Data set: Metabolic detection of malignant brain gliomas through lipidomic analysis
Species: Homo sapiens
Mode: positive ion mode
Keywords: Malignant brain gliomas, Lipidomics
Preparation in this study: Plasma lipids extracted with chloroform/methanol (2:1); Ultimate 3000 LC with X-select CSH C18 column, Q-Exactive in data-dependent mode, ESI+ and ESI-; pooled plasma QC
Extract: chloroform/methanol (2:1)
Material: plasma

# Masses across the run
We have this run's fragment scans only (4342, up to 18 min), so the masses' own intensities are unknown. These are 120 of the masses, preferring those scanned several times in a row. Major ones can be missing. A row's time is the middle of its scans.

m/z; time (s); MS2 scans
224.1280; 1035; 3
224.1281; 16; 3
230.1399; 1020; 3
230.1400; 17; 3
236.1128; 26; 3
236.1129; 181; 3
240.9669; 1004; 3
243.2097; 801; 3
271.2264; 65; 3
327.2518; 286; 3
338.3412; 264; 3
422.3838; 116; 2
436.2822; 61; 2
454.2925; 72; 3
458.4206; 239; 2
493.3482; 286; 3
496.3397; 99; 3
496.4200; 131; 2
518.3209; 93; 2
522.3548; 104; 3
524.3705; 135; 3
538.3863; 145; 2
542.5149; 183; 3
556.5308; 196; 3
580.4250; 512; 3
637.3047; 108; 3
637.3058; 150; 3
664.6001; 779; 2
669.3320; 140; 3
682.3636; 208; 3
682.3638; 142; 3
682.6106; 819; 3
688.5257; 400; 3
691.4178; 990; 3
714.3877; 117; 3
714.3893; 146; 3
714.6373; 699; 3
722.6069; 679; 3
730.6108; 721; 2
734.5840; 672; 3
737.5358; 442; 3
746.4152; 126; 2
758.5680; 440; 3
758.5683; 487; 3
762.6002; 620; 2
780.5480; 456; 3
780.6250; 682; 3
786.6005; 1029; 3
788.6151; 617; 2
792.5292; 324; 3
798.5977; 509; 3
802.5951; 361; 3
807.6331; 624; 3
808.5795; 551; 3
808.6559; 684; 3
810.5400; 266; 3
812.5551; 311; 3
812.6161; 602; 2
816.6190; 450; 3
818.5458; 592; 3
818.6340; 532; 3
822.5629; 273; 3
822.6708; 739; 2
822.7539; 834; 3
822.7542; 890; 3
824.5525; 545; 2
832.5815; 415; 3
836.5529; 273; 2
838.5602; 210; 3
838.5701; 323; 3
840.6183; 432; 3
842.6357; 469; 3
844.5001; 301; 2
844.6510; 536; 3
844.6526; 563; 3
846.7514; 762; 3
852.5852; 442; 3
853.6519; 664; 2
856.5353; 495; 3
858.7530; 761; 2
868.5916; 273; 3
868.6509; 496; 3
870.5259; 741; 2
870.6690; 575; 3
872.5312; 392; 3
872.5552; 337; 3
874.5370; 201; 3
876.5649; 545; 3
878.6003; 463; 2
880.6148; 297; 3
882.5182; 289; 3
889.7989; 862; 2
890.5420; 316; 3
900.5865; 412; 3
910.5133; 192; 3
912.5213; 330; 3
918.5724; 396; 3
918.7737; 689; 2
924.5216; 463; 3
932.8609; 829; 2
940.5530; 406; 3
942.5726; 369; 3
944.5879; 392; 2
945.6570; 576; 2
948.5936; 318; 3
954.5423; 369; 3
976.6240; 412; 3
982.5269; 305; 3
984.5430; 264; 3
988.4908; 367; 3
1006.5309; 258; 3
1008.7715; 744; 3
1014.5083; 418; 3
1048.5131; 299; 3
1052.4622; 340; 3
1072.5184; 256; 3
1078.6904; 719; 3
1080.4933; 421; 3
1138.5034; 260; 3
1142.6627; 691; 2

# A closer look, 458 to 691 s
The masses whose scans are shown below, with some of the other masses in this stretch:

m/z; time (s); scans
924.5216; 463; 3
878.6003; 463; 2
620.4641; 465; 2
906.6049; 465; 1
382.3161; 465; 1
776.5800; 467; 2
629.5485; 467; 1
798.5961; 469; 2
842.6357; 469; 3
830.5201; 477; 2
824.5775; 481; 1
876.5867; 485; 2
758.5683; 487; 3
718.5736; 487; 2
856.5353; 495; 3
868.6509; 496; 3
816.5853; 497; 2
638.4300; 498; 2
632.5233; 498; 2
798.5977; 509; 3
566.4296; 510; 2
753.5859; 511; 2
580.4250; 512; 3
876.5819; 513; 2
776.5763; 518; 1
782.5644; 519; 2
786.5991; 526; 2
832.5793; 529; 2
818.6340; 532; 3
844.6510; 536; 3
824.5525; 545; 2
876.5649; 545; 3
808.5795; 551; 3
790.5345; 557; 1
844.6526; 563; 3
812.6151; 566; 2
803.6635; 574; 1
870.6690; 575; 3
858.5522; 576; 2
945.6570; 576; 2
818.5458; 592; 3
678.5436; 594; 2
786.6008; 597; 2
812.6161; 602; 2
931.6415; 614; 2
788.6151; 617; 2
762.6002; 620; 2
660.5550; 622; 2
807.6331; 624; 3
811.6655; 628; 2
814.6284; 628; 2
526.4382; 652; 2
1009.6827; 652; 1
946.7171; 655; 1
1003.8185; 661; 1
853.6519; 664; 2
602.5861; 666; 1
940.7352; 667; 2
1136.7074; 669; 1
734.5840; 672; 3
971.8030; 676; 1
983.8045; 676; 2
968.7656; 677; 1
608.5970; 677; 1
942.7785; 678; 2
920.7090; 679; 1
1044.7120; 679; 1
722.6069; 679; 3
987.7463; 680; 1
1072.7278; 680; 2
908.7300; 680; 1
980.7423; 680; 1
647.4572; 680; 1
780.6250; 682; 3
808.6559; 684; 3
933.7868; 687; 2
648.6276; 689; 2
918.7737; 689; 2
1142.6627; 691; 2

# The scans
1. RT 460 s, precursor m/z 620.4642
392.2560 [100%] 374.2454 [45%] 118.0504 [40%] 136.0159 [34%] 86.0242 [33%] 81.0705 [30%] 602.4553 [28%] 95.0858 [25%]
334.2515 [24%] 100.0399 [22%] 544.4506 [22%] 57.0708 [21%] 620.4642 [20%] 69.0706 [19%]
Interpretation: Losses from the precursor: H2O to 602.4553. Candidate ion formulas, none certain: C33H67NO7P+, score 0.85; C35H62N3O6+, score 0.09. Top candidate: [M+H]+ of C33H66NO7P. If C33H67NO7P+: assigned product ions: 602.4553 C33H65NO6P+, 544.4506 C31H63NO4P+, 392.2560 C19H39NO5P+, 374.2454 C19H37NO4P+, 136.0159 C3H7NO3P+, 118.0504 C4H8NO3+, 100.0399 C4H6NO2+, 95.0858 C7H11+, 86.0242 C3H4NO2+, 81.0705 C6H9+, 69.0706 C5H9+, 57.0708 C4H9+.

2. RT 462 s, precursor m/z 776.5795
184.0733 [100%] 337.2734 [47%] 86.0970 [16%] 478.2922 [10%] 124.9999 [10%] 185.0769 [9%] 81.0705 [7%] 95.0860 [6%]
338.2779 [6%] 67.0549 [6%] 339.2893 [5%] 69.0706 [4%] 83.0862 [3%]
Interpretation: Likely formula C42H82NO9P ([M+H]+, ion C42H83NO9P+). Estimated probability 0.76. Likely class: Glycerophospholipids. A better scan would help confirm this.
Annotated peaks: m/z 67.0549 C5H7+; m/z 81.0705 C6H9+; m/z 86.0970 C5H12N+; m/z 95.0860 C7H11+; m/z 124.9999 C2H6O4P+; m/z 337.2734 C21H37O3+; m/z 339.2893 C21H39O3+; m/z 478.2922 C23H45NO7P+

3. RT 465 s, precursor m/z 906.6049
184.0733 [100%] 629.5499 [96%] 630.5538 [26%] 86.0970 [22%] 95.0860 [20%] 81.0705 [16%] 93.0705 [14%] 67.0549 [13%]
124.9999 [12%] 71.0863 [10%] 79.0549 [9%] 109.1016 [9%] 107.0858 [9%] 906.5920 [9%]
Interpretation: Best ion formula, uncertain: C47H89NO13P+. Estimated probability 0.58.
Annotated peaks: m/z 67.0549 C5H7+; m/z 71.0863 C5H11+; m/z 79.0549 C6H7+; m/z 81.0705 C6H9+; m/z 93.0705 C7H9+; m/z 95.0860 C7H11+; m/z 107.0858 C8H11+; m/z 109.1016 C8H13+; m/z 124.9999 C2H6O4P+; m/z 629.5499 C41H73O4+

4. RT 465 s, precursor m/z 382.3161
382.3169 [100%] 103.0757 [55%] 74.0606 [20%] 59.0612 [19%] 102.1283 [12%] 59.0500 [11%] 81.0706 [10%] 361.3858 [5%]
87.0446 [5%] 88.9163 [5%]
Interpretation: Fragments with one fitting formula: 102.1283 C6H16N+, 87.0446 C4H7O2+, 81.0706 C6H9+, 74.0606 C3H8NO+, 59.0612 C2H7N2+, 59.0500 C3H7O+. Candidate ion formulas, none certain: C20H40N5O2+, score 0.31.

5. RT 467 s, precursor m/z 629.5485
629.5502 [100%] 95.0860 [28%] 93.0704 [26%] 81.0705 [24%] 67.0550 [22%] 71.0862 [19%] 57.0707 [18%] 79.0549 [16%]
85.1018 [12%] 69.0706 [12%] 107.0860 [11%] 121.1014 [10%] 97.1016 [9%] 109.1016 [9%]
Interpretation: Best ion formula, uncertain: C41H73O4+. Estimated probability 0.74.
Annotated peaks: m/z 57.0707 C4H9+; m/z 67.0550 C5H7+; m/z 69.0706 C5H9+; m/z 71.0862 C5H11+; m/z 79.0549 C6H7+; m/z 81.0705 C6H9+; m/z 85.1018 C6H13+; m/z 93.0704 C7H9+; m/z 95.0860 C7H11+; m/z 97.1016 C7H13+; m/z 107.0860 C8H11+; m/z 109.1016 C8H13+; m/z 121.1014 C9H13+; m/z 629.5502 precursor

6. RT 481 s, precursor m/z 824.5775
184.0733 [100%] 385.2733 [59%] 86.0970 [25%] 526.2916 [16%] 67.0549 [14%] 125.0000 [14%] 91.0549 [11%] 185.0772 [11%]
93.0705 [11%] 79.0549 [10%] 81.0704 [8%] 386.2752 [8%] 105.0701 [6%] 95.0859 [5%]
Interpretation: Likely the lipid PC 38:5;O (C46H82NO9P, [M+H]+). Estimated probability 0.83.
Annotated peaks: m/z 67.0549 C5H7+; m/z 79.0549 C6H7+; m/z 81.0704 C6H9+; m/z 86.0970 C5H12N+; m/z 91.0549 C7H7+; m/z 93.0705 C7H9+; m/z 95.0859 C7H11+; m/z 105.0701 C8H9+; m/z 125.0000 C2H6O4P+; m/z 526.2916 C27H45NO7P+

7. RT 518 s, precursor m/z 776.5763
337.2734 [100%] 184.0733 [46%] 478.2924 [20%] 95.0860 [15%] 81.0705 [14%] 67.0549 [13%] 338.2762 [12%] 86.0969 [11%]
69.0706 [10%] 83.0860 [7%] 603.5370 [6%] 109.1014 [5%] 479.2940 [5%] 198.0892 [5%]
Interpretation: Fragments with one fitting formula: 109.1014 C8H13+, 95.0860 C7H11+, 86.0969 C5H12N+, 83.0860 C6H11+, 81.0705 C6H9+, 69.0706 C5H9+, 67.0549 C5H7+.

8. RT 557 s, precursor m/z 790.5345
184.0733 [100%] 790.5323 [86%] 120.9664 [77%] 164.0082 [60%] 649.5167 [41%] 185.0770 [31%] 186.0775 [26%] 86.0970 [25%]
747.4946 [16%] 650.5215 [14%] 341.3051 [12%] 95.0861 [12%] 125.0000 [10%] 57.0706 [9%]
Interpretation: Best ion formula, uncertain: C43H78NNaO8P+. A better scan would help confirm this. Estimated probability 0.74.
Annotated peaks: m/z 57.0706 C4H9+; m/z 86.0970 C5H12N+; m/z 95.0861 C7H11+; m/z 164.0082 C2H8NNaO4P+; m/z 341.3051 C21H41O3+; m/z 649.5167 C41H70NaO4+ (loss of C2H8NO4P); m/z 747.4946 C41H73NaO8P+ (loss of C2H5N); m/z 790.5323 precursor

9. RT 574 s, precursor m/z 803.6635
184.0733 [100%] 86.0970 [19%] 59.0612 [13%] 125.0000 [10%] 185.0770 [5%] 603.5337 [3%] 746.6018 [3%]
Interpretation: Fragments with one fitting formula: 86.0970 C5H12N+, 59.0612 C2H7N2+.

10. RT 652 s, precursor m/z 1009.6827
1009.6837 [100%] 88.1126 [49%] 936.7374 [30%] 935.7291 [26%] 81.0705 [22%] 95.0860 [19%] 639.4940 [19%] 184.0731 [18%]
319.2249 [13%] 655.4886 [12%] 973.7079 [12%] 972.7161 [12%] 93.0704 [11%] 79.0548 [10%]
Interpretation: Losses from the precursor: HCl to 973.7079. Fragments with one fitting formula: 95.0860 C7H11+, 93.0704 C7H9+, 88.1126 C5H14N+, 81.0705 C6H9+, 79.0548 C6H7+.

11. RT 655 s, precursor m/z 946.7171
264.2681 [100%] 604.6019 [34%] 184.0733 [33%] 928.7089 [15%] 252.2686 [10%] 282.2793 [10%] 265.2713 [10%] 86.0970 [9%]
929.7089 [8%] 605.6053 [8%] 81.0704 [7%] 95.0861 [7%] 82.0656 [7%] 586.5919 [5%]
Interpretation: C52H100NO13+ fits the precursor's mass; [M+H]+ of C52H99NO13. Structure not assigned.
Annotated peaks: m/z 81.0704 C6H9+; m/z 82.0656 C5H8N+; m/z 86.0970 C5H12N+; m/z 95.0861 C7H11+; m/z 252.2686 C17H34N+; m/z 264.2681 C18H34N+; m/z 282.2793 C18H36NO+; m/z 586.5919 C40H76NO+; m/z 604.6019 C40H78NO2+; m/z 928.7089 C52H98NO12+ (loss of H2O)

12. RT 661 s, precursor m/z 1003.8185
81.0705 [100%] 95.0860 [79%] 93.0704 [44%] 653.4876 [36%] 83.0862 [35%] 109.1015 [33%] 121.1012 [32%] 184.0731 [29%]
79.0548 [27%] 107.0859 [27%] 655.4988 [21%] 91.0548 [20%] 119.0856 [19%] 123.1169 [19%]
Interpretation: Fragments with one fitting formula: 123.1169 C9H15+, 121.1012 C9H13+, 119.0856 C9H11+, 109.1015 C8H13+, 107.0859 C8H11+, 95.0860 C7H11+, 93.0704 C7H9+, 91.0548 C7H7+, 83.0862 C6H11+, 81.0705 C6H9+, 79.0548 C6H7+. Commonly read as 91.0548 (benzyl or tropylium), though other structures fit.

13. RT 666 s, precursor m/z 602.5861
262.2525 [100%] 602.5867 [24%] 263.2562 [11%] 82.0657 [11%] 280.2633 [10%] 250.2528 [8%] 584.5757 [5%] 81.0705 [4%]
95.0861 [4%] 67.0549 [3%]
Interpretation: Composition C40H76NO2+; not identified further. Estimated probability 1.00. Likely class: Fatty Acyls.
Annotated peaks: m/z 81.0705 C6H9+; m/z 82.0657 C5H8N+; m/z 95.0861 C7H11+; m/z 250.2528 C17H32N+; m/z 262.2525 C18H32N+; m/z 280.2633 C18H34NO+; m/z 584.5757 C40H74NO+ (loss of H2O); m/z 602.5867 precursor

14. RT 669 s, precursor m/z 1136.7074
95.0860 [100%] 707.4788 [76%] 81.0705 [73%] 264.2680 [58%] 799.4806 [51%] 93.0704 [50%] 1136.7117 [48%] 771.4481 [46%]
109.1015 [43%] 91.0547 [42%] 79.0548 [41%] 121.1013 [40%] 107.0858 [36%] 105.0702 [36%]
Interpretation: Fragments with one fitting formula: 121.1013 C9H13+, 109.1015 C8H13+, 107.0858 C8H11+, 105.0702 C8H9+, 95.0860 C7H11+, 93.0704 C7H9+, 91.0547 C7H7+, 81.0705 C6H9+, 79.0548 C6H7+. Commonly read as 91.0547 (benzyl or tropylium), though other structures fit.

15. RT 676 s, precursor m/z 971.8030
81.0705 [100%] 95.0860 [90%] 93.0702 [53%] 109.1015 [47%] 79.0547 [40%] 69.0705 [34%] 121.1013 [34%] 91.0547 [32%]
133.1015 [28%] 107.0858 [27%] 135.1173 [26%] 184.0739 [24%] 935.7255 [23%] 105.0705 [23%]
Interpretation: Best ion formula, uncertain: C59H107N2O8+. This ion alone may not settle the call. Estimated probability 0.85.
Annotated peaks: m/z 69.0705 C5H9+; m/z 79.0547 C6H7+; m/z 81.0705 C6H9+; m/z 91.0547 C7H7+; m/z 93.0702 C7H9+; m/z 95.0860 C7H11+; m/z 105.0705 C8H9+; m/z 107.0858 C8H11+; m/z 109.1015 C8H13+; m/z 121.1013 C9H13+; m/z 133.1015 C10H13+; m/z 135.1173 C10H15+

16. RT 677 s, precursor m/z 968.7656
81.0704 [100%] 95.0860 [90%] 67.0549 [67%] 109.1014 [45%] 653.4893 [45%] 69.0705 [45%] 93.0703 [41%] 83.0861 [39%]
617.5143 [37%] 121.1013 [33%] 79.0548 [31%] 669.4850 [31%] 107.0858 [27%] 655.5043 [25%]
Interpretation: Fragments with one fitting formula: 121.1013 C9H13+, 109.1014 C8H13+, 107.0858 C8H11+, 95.0860 C7H11+, 93.0703 C7H9+, 83.0861 C6H11+, 81.0704 C6H9+, 79.0548 C6H7+, 69.0705 C5H9+, 67.0549 C5H7+.

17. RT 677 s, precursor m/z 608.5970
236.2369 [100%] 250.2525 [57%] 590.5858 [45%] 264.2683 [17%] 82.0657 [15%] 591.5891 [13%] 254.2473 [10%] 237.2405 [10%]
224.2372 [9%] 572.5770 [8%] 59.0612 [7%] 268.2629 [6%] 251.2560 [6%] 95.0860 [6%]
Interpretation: Likely formula C39H77NO3 ([M+H]+, ion C39H78NO3+). Estimated probability 0.94. Likely class: Sphingolipids.
Annotated peaks: m/z 82.0657 C5H8N+; m/z 95.0860 C7H11+; m/z 224.2372 C15H30N+; m/z 236.2369 C16H30N+; m/z 250.2525 C17H32N+; m/z 254.2473 C16H32NO+; m/z 264.2683 C18H34N+; m/z 268.2629 C17H34NO+; m/z 572.5770 C39H74NO+ (loss of 2 H2O); m/z 590.5858 C39H76NO2+ (loss of H2O)

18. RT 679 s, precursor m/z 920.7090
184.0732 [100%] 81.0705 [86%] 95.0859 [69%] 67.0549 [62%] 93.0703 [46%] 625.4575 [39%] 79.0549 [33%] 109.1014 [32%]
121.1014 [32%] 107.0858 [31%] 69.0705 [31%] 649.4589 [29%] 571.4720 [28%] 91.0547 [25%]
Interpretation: Level 3: PC 46:5 | C54H98NO8P | [M+H]+.
Annotated peaks: m/z 67.0549 C5H7+; m/z 69.0705 C5H9+; m/z 79.0549 C6H7+; m/z 81.0705 C6H9+; m/z 91.0547 C7H7+; m/z 93.0703 C7H9+; m/z 95.0859 C7H11+; m/z 107.0858 C8H11+; m/z 109.1014 C8H13+; m/z 121.1014 C9H13+; m/z 571.4720 C37H63O4+; m/z 649.4589 C38H66O6P+

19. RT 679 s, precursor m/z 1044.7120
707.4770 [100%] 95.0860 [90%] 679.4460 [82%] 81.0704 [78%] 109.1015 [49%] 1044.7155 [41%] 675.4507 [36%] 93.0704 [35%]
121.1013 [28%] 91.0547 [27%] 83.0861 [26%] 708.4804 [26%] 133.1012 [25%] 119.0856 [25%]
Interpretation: Fragments with one fitting formula: 133.1012 C10H13+, 121.1013 C9H13+, 119.0856 C9H11+, 109.1015 C8H13+, 95.0860 C7H11+, 93.0704 C7H9+, 91.0547 C7H7+, 83.0861 C6H11+, 81.0704 C6H9+. Commonly read as 91.0547 (benzyl or tropylium), though other structures fit.

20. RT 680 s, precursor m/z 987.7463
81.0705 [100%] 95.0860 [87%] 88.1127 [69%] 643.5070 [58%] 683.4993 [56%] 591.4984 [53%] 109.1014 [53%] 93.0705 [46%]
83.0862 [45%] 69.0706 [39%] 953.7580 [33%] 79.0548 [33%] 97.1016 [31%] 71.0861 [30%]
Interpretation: Losses from the precursor: H2S to 953.7580. Fragments with one fitting formula: 109.1014 C8H13+, 97.1016 C7H13+, 95.0860 C7H11+, 93.0705 C7H9+, 88.1127 C5H14N+, 83.0862 C6H11+, 81.0705 C6H9+, 79.0548 C6H7+, 71.0861 C5H11+, 69.0706 C5H9+.

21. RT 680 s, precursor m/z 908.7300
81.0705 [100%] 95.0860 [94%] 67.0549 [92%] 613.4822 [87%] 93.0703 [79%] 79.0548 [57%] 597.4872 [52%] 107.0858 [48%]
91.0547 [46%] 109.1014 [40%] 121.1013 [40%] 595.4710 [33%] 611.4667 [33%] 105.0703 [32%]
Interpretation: Fragments with one fitting formula: 121.1013 C9H13+, 109.1014 C8H13+, 107.0858 C8H11+, 105.0703 C8H9+, 95.0860 C7H11+, 93.0703 C7H9+, 91.0547 C7H7+, 81.0705 C6H9+, 79.0548 C6H7+, 67.0549 C5H7+. Commonly read as 91.0547 (benzyl or tropylium), though other structures fit.

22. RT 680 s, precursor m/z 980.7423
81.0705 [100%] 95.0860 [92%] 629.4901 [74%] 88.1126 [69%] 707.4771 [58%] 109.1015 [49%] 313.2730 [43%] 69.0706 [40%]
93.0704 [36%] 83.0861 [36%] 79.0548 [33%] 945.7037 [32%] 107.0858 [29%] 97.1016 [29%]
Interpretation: Best ion formula, uncertain: C58H103NNaO9+. This ion alone may not settle the call. Estimated probability 0.69.
Annotated peaks: m/z 69.0706 C5H9+; m/z 79.0548 C6H7+; m/z 81.0705 C6H9+; m/z 83.0861 C6H11+; m/z 88.1126 C5H14N+; m/z 93.0704 C7H9+; m/z 95.0860 C7H11+; m/z 97.1016 C7H13+; m/z 107.0858 C8H11+; m/z 109.1015 C8H13+; m/z 313.2730 C19H37O3+; m/z 629.4901 C41H66NaO3+

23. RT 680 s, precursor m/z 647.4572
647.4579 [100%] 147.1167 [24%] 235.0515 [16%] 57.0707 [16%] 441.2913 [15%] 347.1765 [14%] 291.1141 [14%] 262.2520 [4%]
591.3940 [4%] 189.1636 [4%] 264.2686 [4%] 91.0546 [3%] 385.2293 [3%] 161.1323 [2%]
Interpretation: Likely formula C42H63O3P ([M+H]+, ion C42H64O3P+). Estimated probability 0.95. Likely class: Benzene and substituted derivatives.
Annotated peaks: m/z 57.0707 C4H9+; m/z 91.0546 C7H7+; m/z 147.1167 C11H15+; m/z 161.1323 C12H17+; m/z 189.1636 C14H21+; m/z 235.0515 C12H12O3P+; m/z 291.1141 C16H20O3P+; m/z 347.1765 C20H28O3P+; m/z 591.3940 C38H56O3P+ (loss of C4H8); m/z 647.4579 precursor

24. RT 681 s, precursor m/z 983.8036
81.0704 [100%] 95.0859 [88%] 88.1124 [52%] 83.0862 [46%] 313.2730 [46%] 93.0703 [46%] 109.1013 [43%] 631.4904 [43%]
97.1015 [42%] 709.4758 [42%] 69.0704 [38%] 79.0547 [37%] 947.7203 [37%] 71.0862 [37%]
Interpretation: Fragments with one fitting formula: 109.1013 C8H13+, 97.1015 C7H13+, 95.0859 C7H11+, 93.0703 C7H9+, 88.1124 C5H14N+, 83.0862 C6H11+, 81.0704 C6H9+, 79.0547 C6H7+, 71.0862 C5H11+, 69.0704 C5H9+.

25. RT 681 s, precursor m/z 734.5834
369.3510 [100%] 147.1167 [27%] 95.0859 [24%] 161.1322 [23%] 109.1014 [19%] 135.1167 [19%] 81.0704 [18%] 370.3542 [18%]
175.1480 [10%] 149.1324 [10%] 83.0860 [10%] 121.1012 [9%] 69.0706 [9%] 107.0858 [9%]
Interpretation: Best ion formula, uncertain: C42H81NNaO7+. This ion alone may not settle the call. Estimated probability 0.83.
Annotated peaks: m/z 69.0706 C5H9+; m/z 81.0704 C6H9+; m/z 83.0860 C6H11+; m/z 95.0859 C7H11+; m/z 107.0858 C8H11+; m/z 109.1014 C8H13+; m/z 121.1012 C9H13+; m/z 135.1167 C10H15+; m/z 147.1167 C11H15+; m/z 149.1324 C11H17+; m/z 161.1322 C12H17+; m/z 175.1480 C13H19+

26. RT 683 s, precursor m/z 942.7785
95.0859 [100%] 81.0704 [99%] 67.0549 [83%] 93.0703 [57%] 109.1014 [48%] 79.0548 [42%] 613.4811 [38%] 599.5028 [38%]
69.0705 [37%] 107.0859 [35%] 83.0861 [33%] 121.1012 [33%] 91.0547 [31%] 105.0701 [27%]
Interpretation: Best ion formula, uncertain: C58H104NO8+. Estimated probability 0.57.
Annotated peaks: m/z 67.0549 C5H7+; m/z 69.0705 C5H9+; m/z 79.0548 C6H7+; m/z 81.0704 C6H9+; m/z 83.0861 C6H11+; m/z 91.0547 C7H7+; m/z 93.0703 C7H9+; m/z 95.0859 C7H11+; m/z 105.0701 C8H9+; m/z 107.0859 C8H11+; m/z 109.1014 C8H13+; m/z 121.1012 C9H13+; m/z 599.5028 C39H67O4+; m/z 613.4811 C39H65O5+

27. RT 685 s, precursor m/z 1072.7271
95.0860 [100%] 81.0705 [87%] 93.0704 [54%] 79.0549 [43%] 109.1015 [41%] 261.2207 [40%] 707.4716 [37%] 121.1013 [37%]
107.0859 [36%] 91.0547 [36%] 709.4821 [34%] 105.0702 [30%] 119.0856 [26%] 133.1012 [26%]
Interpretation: Fragments with one fitting formula: 133.1012 C10H13+, 121.1013 C9H13+, 119.0856 C9H11+, 109.1015 C8H13+, 107.0859 C8H11+, 105.0702 C8H9+, 95.0860 C7H11+, 93.0704 C7H9+, 91.0547 C7H7+, 81.0705 C6H9+, 79.0549 C6H7+. Commonly read as 91.0547 (benzyl or tropylium), though other structures fit.

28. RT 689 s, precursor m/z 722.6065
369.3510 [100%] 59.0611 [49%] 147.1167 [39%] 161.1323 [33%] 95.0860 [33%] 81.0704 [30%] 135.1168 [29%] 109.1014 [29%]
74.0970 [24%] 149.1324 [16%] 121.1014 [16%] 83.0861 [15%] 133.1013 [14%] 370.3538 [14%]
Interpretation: Composition C47H80NO4+; not identified further. Estimated probability 0.92. Likely class: Steroids and steroid derivatives.
Annotated peaks: m/z 81.0704 C6H9+; m/z 83.0861 C6H11+; m/z 95.0860 C7H11+; m/z 109.1014 C8H13+; m/z 121.1014 C9H13+; m/z 133.1013 C10H13+; m/z 135.1168 C10H15+; m/z 147.1167 C11H15+; m/z 149.1324 C11H17+; m/z 161.1323 C12H17+; m/z 369.3510 C27H45+

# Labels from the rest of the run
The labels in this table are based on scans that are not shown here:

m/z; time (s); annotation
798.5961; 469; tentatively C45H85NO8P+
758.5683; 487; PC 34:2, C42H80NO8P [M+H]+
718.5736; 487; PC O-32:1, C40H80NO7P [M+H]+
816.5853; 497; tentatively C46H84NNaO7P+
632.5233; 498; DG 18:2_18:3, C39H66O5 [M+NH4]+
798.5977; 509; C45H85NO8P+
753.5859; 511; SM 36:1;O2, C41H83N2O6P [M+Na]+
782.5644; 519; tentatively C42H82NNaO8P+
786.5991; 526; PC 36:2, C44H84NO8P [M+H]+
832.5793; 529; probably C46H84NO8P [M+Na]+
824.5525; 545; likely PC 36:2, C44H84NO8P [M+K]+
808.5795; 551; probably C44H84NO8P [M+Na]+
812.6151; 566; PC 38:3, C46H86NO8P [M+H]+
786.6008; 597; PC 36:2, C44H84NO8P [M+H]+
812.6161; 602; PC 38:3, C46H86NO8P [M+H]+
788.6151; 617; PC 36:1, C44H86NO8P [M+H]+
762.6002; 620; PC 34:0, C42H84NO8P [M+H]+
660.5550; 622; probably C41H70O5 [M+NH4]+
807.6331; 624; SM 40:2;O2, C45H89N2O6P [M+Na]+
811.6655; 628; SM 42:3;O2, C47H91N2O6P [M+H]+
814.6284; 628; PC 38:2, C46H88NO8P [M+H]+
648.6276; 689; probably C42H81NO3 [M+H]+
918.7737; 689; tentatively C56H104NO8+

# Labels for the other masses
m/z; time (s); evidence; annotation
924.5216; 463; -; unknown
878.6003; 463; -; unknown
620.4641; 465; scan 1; unknown
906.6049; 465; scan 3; tentatively C47H89NO13P+
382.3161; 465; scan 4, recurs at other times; unknown (perhaps background, or a peak's tail)
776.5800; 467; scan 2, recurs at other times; probably C42H82NO9P [M+H]+ (perhaps background, or a peak's tail)
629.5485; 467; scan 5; tentatively C41H73O4+
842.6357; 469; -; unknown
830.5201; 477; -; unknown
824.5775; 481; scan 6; likely PC 38:5;O, C46H82NO9P [M+H]+
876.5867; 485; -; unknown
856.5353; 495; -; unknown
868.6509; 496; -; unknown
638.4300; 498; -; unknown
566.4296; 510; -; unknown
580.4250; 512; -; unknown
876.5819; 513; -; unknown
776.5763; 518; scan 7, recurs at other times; unknown (perhaps background, or a peak's tail)
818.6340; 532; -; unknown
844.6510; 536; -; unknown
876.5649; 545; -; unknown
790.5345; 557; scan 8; tentatively C43H78NNaO8P+
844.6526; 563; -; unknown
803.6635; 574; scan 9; unknown
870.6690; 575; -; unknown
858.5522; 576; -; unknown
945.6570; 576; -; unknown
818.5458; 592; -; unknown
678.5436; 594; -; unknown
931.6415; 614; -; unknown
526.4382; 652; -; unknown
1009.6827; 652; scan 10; unknown
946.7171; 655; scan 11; probably C52H99NO13 [M+H]+
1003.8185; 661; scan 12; unknown
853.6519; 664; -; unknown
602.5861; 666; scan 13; C40H76NO2+
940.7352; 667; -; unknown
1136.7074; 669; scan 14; unknown
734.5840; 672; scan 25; tentatively C42H81NNaO7+
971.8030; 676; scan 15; tentatively C59H107N2O8+
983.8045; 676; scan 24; unknown
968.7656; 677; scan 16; unknown
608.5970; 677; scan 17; probably C39H77NO3 [M+H]+
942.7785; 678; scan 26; tentatively C58H104NO8+
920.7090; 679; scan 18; PC 46:5, C54H98NO8P [M+H]+
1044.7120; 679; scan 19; unknown
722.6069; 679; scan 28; C47H80NO4+
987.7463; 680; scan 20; unknown
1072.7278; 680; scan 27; unknown
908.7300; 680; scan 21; unknown
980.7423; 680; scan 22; tentatively C58H103NNaO9+
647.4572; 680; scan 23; probably C42H63O3P [M+H]+
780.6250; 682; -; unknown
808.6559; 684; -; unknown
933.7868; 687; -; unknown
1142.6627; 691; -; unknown